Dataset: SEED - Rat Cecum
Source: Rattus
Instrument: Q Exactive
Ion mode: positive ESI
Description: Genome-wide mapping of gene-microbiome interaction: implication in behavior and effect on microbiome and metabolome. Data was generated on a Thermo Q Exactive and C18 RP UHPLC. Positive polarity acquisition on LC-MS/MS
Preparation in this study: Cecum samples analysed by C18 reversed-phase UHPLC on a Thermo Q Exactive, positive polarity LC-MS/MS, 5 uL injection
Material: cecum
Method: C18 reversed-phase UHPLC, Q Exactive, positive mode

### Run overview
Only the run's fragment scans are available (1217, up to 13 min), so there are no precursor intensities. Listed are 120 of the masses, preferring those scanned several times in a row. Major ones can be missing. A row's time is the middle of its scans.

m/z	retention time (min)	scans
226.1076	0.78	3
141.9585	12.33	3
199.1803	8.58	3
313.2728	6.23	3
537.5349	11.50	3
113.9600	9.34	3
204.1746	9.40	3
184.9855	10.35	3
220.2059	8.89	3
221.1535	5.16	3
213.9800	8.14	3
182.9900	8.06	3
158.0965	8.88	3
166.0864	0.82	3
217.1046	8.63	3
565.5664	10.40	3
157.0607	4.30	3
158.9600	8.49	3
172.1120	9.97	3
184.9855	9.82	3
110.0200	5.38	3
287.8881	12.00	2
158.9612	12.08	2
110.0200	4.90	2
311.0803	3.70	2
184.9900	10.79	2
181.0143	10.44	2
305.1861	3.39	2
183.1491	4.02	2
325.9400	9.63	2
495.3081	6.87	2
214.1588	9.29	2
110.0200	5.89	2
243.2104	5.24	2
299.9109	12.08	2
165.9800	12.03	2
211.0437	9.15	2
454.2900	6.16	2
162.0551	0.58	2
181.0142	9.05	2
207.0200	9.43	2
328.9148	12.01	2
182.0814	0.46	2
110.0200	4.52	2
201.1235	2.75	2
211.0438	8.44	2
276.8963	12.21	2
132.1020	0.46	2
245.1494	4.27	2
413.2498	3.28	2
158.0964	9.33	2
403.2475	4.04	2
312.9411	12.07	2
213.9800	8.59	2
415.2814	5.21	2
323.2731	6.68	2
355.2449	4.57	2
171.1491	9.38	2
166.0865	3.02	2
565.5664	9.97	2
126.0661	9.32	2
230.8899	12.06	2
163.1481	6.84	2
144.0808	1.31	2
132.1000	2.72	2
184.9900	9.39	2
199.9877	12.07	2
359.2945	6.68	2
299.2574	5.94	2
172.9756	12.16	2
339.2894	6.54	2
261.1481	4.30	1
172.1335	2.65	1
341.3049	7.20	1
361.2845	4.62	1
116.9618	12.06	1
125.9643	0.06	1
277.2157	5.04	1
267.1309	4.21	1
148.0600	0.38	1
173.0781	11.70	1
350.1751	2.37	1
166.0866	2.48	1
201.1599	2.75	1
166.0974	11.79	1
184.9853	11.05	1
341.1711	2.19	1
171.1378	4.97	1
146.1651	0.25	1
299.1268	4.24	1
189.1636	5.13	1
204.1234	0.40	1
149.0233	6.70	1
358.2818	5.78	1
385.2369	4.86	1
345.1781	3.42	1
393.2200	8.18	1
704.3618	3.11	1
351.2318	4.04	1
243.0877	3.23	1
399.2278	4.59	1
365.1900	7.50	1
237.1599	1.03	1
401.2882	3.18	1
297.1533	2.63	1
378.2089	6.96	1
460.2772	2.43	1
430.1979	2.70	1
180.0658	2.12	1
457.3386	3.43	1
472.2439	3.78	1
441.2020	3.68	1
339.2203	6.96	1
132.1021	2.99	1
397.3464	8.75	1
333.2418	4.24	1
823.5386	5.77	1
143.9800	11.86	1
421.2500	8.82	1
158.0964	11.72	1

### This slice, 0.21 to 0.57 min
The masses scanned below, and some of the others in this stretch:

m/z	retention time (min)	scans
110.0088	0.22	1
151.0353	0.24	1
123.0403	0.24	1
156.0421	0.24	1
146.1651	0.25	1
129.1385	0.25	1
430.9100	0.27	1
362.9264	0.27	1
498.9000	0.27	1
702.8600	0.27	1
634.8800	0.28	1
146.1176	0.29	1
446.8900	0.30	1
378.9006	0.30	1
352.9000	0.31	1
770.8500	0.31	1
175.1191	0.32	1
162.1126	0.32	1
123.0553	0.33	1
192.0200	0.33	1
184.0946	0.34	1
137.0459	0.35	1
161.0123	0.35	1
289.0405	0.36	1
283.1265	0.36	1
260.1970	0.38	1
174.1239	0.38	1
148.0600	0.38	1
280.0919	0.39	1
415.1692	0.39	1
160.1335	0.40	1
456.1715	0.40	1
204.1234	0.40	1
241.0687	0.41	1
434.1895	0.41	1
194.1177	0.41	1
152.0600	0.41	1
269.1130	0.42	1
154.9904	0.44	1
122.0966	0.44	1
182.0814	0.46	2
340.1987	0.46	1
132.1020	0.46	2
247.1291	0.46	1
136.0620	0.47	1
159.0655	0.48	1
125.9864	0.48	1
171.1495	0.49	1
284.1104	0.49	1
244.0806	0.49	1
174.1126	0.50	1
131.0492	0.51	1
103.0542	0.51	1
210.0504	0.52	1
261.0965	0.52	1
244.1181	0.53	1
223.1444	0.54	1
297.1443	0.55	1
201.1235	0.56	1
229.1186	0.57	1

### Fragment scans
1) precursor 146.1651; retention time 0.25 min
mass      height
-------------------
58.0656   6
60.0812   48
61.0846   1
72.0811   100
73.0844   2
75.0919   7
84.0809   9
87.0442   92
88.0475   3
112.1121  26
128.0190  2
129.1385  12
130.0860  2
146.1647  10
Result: Best structure, with high confidence: spermidine, NCCCCNCCCN (C7H19N3, [M+H]+). Likely class: Organonitrogen compounds.
Structure candidates for C7H19N3 [M+H]+, most likely first: spermidine, NCCCCNCCCN (94%); none of these (6%)
Assigned peaks: 146.1647 C7H20N3+ precursor; 129.1385 C7H17N2+ (loss of NH3); 75.0919 C3H11N2+ (loss of C4H9N); 72.0811 C4H10N+ (piece *CCCCN); 60.0812 C3H10N+ (loss of C4H10N2); 58.0656 C3H8N+ (loss of C4H12N2)

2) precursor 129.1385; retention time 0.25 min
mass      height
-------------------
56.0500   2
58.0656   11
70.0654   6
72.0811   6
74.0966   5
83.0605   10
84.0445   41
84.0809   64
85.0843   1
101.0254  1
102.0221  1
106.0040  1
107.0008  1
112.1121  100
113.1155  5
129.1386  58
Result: Appears at about the same time as scan 1, and the two masses fit one molecule, C7H19N3, as [M+H]+ there and [M+H-NH3]+ here. That would make the ion C7H17N2+.
Assigned peaks: 129.1386 C7H17N2+ precursor; 112.1121 C7H14N+ (loss of NH3); 84.0809 C5H10N+ (loss of C2H7N); 74.0966 C4H12N+ (loss of C3H5N); 72.0811 C4H10N+ (loss of C3H7N); 70.0654 C4H8N+ (loss of C3H9N); 58.0656 C3H8N+ (loss of C4H9N)

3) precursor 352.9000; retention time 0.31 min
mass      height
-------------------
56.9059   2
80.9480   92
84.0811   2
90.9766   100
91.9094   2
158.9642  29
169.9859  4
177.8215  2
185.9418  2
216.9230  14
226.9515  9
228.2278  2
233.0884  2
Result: Likely inorganic or metal-containing ion.

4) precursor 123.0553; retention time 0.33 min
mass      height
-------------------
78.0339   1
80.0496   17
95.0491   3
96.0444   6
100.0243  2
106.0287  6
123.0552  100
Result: Likely Nicotinamide, NC(=O)c1cccnc1 (C6H6N2O, [M+H]+). Likely class: Pyridines and derivatives.
Structure candidates for C6H6N2O [M+H]+, most likely first: Nicotinamide, NC(=O)c1cccnc1 (80%); none of these (20%)
Assigned peaks: 123.0552 C6H7N2O+ precursor; 106.0287 C6H4NO+ (loss of NH3); 96.0444 C5H6NO+ (loss of HCN); 80.0496 C5H6N+ (loss of HNCO); 78.0339 C5H4N+ (loss of CH3NO)

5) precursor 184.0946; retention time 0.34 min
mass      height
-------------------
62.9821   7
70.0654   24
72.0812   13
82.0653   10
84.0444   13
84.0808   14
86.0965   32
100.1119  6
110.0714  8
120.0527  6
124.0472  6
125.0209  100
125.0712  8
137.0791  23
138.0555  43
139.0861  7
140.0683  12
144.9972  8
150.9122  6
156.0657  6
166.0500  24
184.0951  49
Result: [M+Na]+ of C7H15NO3; best candidate, uncertain: Carnitine, C[N+](C)(C)CC(O)CC(=O)O.
Structure candidates for C7H16NO3 [M+Na]+, most likely first: Carnitine, C[N+](C)(C)CC(O)CC(=O)O (57%); none of these (43%)
Assigned peaks: 184.0951 C7H15NNaO3+ precursor; 140.0683 C5H11NNaO2+ (loss of C2H4O); 125.0209 C4H6NaO3+ (loss of C3H9N); 100.1119 C6H14N+ (loss of CHNaO3); 86.0965 C5H12N+ (loss of C2H3NaO3); 84.0808 C5H10N+; 84.0444 C4H6NO+; 82.0653 C5H8N+; 72.0812 C4H10N+; 70.0654 C4H8N+

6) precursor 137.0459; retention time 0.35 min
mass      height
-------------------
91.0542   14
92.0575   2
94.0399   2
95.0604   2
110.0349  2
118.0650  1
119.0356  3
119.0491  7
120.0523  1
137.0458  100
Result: Composition C5H5N4O+; not identified further.

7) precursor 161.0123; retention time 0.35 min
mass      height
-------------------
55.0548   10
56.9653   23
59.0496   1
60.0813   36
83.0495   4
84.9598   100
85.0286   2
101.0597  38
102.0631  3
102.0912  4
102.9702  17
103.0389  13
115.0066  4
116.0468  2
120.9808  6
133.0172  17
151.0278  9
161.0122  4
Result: Appears at about the same time as scan 4, and together they fit one molecule, C6H6N2O, as [M+H]+ there and [M+K]+ here. Going by this scan only: Reads as calcium adduct ion (CaC4H9O4+).

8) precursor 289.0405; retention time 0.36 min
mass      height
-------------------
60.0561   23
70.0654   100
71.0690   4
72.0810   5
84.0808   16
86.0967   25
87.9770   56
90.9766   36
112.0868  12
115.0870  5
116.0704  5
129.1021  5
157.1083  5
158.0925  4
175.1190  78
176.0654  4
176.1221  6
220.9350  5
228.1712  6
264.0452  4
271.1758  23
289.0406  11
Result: By mass alone: 86.0967 C5H12N+, 84.0808 C5H10N+, 70.0654 C4H8N+. Commonly read as 86.0967 (leucine or isoleucine immonium), 84.0808 (lysine or pipecolate immonium), 70.0654 (proline immonium), though other structures fit.

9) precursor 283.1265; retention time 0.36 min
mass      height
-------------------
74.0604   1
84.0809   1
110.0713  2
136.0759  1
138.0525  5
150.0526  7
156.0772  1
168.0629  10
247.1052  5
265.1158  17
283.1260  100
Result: Tentative composition C11H20N2NaO5+.
Assigned peaks: 283.1260 C11H20N2NaO5+ precursor; 265.1158 C11H18N2NaO4+ (loss of H2O); 168.0629 C6H11NNaO3+; 150.0526 C6H9NNaO2+; 138.0525 C5H9NNaO2+; 84.0809 C5H10N+; 74.0604 C3H8NO+

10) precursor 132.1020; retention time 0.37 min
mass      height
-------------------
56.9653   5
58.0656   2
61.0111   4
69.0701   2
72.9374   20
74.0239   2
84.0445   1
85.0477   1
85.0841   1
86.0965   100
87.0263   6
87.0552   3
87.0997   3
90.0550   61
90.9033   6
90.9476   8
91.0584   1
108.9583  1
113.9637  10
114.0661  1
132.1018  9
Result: Ion C6H14NO2+, likely [M+H]+ of C6H13NO2; structure open. This scan alone may not settle the call.
Structure candidates for C6H13NO2 [M+H]+, most likely first: 2-(propan-2-ylamino)propanoic acid, CC(C)NC(C)C(=O)O (23%); Leucine, CC(C)CC(N)C(=O)O (7%); none of these (70%)
Assigned peaks: 132.1018 C6H14NO2+ precursor; 90.0550 C3H8NO2+ (loss of C3H6); 86.0965 C5H12N+ (loss of CH2O2)

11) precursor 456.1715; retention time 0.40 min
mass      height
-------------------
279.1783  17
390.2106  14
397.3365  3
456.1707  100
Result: Ion C17H31N5NaO4S2+, likely [M+Na]+ of C17H31N5O4S2; structure open. This ion alone may not settle the call.
Assigned peaks: 456.1707 C17H31N5NaO4S2+ precursor; 390.2106 C17H29N5NaO4+ (loss of H2S2); 279.1783 C12H24N4NaO2+

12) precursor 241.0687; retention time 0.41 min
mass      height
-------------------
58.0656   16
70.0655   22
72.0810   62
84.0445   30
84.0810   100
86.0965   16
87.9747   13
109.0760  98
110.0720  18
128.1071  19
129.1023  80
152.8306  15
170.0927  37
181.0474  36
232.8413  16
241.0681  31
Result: Precursor loses C2H4O2 to 181.0474. By mass alone: 109.0760 C6H9N2+, 84.0445 C4H6NO+, 70.0655 C4H8N+, 58.0656 C3H8N+. Commonly read as 84.0445 (glutamate or glutamine fragment), 70.0655 (proline immonium), though other structures fit.

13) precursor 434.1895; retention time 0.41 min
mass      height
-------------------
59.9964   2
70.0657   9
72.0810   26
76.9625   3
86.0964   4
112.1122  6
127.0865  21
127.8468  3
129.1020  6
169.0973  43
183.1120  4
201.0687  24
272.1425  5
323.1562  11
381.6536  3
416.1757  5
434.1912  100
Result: Appears at about the same time as scan 11, and together they fit one molecule, C17H31N5O4S2, as [M+Na]+ there and [M+H]+ here. So this ion is probably C17H32N5O4S2+.
Assigned peaks: 434.1912 C17H32N5O4S2+ precursor; 323.1562 C12H27N4O2S2+; 272.1425 C12H22N3O2S+; 183.1120 C9H15N2O2+; 169.0973 C8H13N2O2+; 129.1020 C6H13N2O+; 127.0865 C6H11N2O+; 112.1122 C7H14N+; 86.0964 C5H12N+; 72.0810 C4H10N+; 70.0657 C4H8N+

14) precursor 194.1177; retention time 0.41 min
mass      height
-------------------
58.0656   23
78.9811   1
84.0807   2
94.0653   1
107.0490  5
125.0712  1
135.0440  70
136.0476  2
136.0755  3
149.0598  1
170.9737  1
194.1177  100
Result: [M]+ of C11H16NO2; best candidate, uncertain: (4-carboxyphenyl)methyl-trimethylazanium, C[N+](C)(C)Cc1ccc(C(=O)O)cc1.
Structure candidates for C11H16NO2 [M]+, most likely first: (4-carboxyphenyl)methyl-trimethylazanium, C[N+](C)(C)Cc1ccc(C(=O)O)cc1 (57%); (3-carboxyphenyl)methyl-trimethylazanium, C[N+](C)(C)Cc1cccc(C(=O)O)c1 (6%); none of these (37%)
Assigned peaks: 194.1177 C11H16NO2+ precursor; 135.0440 C8H7O2+ (loss of C3H9N); 107.0490 C7H7O+ (loss of C4H9NO); 58.0656 C3H8N+

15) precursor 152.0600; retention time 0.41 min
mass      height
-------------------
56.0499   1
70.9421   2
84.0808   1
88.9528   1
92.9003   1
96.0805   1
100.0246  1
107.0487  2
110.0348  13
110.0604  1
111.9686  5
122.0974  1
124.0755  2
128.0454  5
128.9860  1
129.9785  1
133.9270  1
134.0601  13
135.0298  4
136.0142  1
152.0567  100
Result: By mass alone: 110.0604 C6H8NO+, 56.0499 C3H6N+.

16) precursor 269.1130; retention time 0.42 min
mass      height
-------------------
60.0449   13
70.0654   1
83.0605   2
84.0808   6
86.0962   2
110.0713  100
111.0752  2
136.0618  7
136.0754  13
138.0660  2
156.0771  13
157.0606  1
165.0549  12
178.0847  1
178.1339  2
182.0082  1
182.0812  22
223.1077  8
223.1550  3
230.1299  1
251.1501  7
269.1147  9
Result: [M+H]+ of C12H16N2O5; a weak lead is Ser-Tyr, NC(CO)C(=O)NC(Cc1ccc(O)cc1)C(=O)O or something close to it.

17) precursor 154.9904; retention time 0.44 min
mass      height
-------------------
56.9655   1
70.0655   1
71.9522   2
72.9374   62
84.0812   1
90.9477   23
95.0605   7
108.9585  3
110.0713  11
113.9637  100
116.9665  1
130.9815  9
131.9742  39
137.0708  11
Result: Likely inorganic or metal-containing ion.

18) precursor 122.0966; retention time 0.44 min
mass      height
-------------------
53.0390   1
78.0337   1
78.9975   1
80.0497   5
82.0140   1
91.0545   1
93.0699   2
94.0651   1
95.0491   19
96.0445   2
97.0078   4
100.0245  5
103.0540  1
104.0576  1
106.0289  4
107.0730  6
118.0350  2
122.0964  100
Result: Ion C8H12N+, likely [M+H]+ of C8H11N; structure open.

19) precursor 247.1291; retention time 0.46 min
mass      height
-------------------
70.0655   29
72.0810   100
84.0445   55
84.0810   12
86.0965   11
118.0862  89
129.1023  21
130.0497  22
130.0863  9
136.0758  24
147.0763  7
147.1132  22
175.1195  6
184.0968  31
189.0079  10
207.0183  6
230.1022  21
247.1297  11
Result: [M+H]+ of C10H18N2O5; best candidate, uncertain: gamma-glutamylvaline, CC(C)C(NC(=O)CCC(N)C(=O)O)C(=O)O.
Structure candidates for C10H18N2O5 [M+H]+, most likely first: gamma-glutamylvaline, CC(C)C(NC(=O)CCC(N)C(=O)O)C(=O)O (67%); 2-amino-5-[[(1S)-1-carboxybutyl]amino]-5-oxopentanoic acid, CCCC(NC(=O)CCC(N)C(=O)O)C(=O)O (4%); none of these (29%)
Assigned peaks: 247.1297 C10H19N2O5+ precursor; 230.1022 C10H16NO5+ (loss of NH3); 184.0968 C9H14NO3+ (loss of CH5NO2); 147.1132 C6H15N2O2+; 147.0763 C5H11N2O3+; 136.0758 C8H10NO+; 130.0863 C6H12NO2+; 130.0497 C5H8NO3+; 129.1023 C6H13N2O+; 118.0862 C5H12NO2+; 86.0965 C5H12N+; 84.0810 C5H10N+; 84.0445 C4H6NO+; 72.0810 C4H10N+; 70.0655 C4H8N+

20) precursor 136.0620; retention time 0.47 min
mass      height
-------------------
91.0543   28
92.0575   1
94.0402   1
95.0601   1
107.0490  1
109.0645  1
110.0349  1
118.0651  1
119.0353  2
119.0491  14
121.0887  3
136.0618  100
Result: Composition C5H6N5+; not identified further.

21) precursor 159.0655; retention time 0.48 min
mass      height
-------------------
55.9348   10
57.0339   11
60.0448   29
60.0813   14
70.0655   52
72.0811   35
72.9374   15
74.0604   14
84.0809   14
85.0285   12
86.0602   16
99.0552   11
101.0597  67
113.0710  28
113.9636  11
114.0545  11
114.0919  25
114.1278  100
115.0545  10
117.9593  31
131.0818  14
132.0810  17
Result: By mass alone: 113.0710 C5H9N2O+, 99.0552 C4H7N2O+, 86.0602 C4H8NO+, 85.0285 C4H5O2+, 57.0339 C3H5O+.

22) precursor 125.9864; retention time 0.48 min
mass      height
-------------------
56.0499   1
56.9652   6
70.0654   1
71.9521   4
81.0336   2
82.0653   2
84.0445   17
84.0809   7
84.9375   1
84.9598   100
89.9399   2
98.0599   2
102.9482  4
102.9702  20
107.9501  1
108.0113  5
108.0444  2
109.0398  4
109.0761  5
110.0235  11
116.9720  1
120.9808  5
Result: Reads as calcium adduct ion (CaC3H4NO2+).

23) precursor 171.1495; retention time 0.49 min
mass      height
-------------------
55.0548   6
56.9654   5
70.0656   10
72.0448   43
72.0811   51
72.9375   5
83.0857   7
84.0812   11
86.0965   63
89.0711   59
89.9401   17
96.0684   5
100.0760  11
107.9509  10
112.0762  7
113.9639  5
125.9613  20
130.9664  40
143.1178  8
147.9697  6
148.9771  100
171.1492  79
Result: Tentative composition C9H19N2O+.
Assigned peaks: 171.1492 C9H19N2O+ precursor; 143.1178 C7H15N2O+ (loss of C2H4); 112.0762 C6H10NO+ (loss of C3H9N); 100.0760 C5H10NO+ (loss of C4H9N); 89.0711 C3H9N2O+ (loss of C6H10); 86.0965 C5H12N+ (loss of C4H7NO); 84.0812 C5H10N+ (loss of C4H9NO); 83.0857 C6H11+ (loss of C3H8N2O); 72.0811 C4H10N+ (loss of C5H9NO); 72.0448 C3H6NO+ (loss of C6H13N); 70.0656 C4H8N+; 55.0548 C4H7+

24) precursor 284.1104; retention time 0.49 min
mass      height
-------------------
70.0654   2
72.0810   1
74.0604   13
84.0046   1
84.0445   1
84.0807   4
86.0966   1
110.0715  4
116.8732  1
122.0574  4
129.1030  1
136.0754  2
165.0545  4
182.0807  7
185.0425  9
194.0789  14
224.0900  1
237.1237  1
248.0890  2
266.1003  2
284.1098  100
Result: Tentative composition C11H19NNaO6+. This ion alone may not settle the call.
Assigned peaks: 284.1098 C11H19NNaO6+ precursor; 266.1003 C11H17NNaO5+ (loss of H2O); 224.0900 C9H15NNaO4+ (loss of C2H4O2); 194.0789 C8H13NNaO3+ (loss of C3H6O3); 185.0425 C6H10NaO5+ (loss of C5H9NO); 182.0807 C9H12NO3+; 165.0545 C9H9O3+; 136.0754 C8H10NO+; 122.0574 C5H9NNaO+; 86.0966 C5H12N+; 84.0807 C5H10N+; 84.0445 C4H6NO+; 84.0046 CH3NNaO2+; 74.0604 C3H8NO+; 72.0810 C4H10N+; 70.0654 C4H8N+

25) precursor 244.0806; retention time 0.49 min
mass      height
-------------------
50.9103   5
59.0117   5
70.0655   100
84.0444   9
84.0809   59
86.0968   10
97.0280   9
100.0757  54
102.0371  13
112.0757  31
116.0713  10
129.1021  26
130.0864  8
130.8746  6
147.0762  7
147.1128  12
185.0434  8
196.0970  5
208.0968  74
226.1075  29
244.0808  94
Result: Tentative composition C8H15NNaO6+. The call may need more than this one scan.
Structure candidates for C8H15NO6 [M+Na]+, most likely first: CN(C=O)C1C(O)OC(CO)C(O)C1O (11%); N-acetylglucosamine, CC(=O)NC1C(O)OC(CO)C(O)C1O (4%); none of these (85%)
Assigned peaks: 244.0808 C8H15NNaO6+ precursor; 185.0434 C8H9O5+; 130.0864 C6H12NO2+; 116.0713 C5H10NO2+; 112.0757 C6H10NO+; 100.0757 C5H10NO+; 97.0280 C5H5O2+; 86.0968 C5H12N+; 84.0809 C5H10N+; 84.0444 C4H6NO+; 70.0655 C4H8N+

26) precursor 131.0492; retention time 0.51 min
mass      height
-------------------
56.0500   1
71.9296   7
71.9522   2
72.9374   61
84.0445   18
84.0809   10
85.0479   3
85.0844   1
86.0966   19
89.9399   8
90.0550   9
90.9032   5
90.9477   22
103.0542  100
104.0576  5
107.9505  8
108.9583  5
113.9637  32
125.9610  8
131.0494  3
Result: Precursor loses CO to 103.0542. By mass alone: 103.0542 C8H7+, 84.0809 C5H10N+.

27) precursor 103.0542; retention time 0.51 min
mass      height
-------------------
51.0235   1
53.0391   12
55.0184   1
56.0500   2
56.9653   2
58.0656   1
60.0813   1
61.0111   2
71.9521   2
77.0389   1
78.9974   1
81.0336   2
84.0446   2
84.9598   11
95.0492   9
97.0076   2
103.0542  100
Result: Composition C8H7+; not identified further. This scan alone may not settle the call.

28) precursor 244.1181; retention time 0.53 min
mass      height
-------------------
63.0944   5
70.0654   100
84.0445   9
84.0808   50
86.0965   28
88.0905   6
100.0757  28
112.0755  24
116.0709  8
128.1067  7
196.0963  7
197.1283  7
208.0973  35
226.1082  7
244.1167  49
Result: Tentative composition C11H18NO5+.
Assigned peaks: 244.1167 C11H18NO5+ precursor; 226.1082 C11H16NO4+ (loss of H2O); 208.0973 C11H14NO3+ (loss of 2 H2O); 196.0963 C10H14NO3+ (loss of CH4O2); 128.1067 C7H14NO+; 116.0709 C5H10NO2+; 112.0755 C6H10NO+; 100.0757 C5H10NO+; 86.0965 C5H12N+; 84.0808 C5H10N+; 84.0445 C4H6NO+; 70.0654 C4H8N+

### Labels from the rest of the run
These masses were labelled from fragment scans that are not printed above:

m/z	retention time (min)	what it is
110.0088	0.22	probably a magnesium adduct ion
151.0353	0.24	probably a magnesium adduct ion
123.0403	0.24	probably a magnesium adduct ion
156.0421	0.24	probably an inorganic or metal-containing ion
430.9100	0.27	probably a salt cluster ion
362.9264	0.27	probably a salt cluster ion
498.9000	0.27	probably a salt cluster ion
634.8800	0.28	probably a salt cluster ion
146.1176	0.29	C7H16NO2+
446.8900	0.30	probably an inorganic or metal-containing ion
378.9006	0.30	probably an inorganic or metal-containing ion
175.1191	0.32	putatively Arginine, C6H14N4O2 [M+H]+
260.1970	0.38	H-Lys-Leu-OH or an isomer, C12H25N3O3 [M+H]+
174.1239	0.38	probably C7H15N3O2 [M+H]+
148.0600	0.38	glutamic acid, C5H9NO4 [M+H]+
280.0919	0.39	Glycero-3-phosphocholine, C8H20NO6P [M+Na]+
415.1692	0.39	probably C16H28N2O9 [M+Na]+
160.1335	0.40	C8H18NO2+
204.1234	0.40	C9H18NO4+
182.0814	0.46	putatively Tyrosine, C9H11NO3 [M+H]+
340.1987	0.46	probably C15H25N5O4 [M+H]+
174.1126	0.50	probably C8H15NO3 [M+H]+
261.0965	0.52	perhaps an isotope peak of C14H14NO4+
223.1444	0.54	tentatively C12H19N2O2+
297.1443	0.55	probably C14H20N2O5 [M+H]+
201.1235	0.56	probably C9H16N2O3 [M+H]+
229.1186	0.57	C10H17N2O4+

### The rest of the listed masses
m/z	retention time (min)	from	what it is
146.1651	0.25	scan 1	spermidine, C7H19N3 [M+H]+
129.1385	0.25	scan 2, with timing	probably [M+H-NH3]+ of the molecule that gives 146.1651 (spermidine)
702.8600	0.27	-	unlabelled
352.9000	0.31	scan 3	probably an inorganic or metal-containing ion
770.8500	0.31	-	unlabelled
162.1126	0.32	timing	probably [M+H]+ of the molecule that gives 184.0946 (tentatively Carnitine)
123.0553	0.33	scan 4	likely Nicotinamide, C6H6N2O [M+H]+
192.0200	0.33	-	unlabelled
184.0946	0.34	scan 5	tentatively Carnitine, C7H15NO3 [M+Na]+
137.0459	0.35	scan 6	probably C5H5N4O+
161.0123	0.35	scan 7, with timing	probably [M+K]+ of the molecule that gives 123.0553 (likely Nicotinamide)
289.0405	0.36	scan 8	unlabelled
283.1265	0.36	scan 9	tentatively C11H20N2NaO5+
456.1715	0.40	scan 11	probably C17H31N5O4S2 [M+Na]+
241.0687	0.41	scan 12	unlabelled
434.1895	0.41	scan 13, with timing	probably [M+H]+ of the molecule that gives 456.1715 (C17H31N5O4S2)
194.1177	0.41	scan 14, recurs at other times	tentatively (4-carboxyphenyl)methyl-trimethylazanium, C11H16NO2 [M]+, usually a lab contaminant (perhaps background, or a peak's tail)
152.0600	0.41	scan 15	unlabelled
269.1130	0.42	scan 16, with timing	tentatively Ser-Tyr or an isomer, C12H16N2O5 [M+H]+, though it may just be [M+Na]+ of the molecule that gives 247.1291 (tentatively gamma-glutamylvaline)
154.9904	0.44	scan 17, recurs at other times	probably an inorganic or metal-containing ion (perhaps background, or a peak's tail)
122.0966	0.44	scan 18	probably C8H11N [M+H]+
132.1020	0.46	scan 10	probably C6H13NO2 [M+H]+
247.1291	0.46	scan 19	tentatively gamma-glutamylvaline, C10H18N2O5 [M+H]+
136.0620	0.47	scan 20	probably C5H6N5+
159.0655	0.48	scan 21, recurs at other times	unlabelled (perhaps background, or a peak's tail)
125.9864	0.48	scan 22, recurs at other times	probably a calcium adduct ion (perhaps background, or a peak's tail)
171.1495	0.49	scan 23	tentatively C9H19N2O+
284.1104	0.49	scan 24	tentatively C11H19NNaO6+
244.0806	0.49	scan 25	tentatively C8H15NNaO6+
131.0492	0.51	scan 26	unlabelled
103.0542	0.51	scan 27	probably C8H7+
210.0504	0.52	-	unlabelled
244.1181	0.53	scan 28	tentatively C11H18NO5+

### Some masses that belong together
- At 0.25 min, 2 masses probably come from one molecule, spermidine (C7H19N3): 146.1651 [M+H]+ and 129.1385 [M+H-NH3]+.
- At 0.33 min, 2 masses probably come from one molecule, likely Nicotinamide (C6H6N2O): 123.0553 [M+H]+ and 161.0123 [M+K]+.
- At 0.34 min, 2 masses probably come from one molecule, tentatively Carnitine (C7H15NO3): 184.0946 [M+Na]+ and 162.1126 [M+H]+.
- At 0.40 min, 2 masses probably come from one molecule, C17H31N5O4S2: 456.1715 [M+Na]+ and 434.1895 [M+H]+.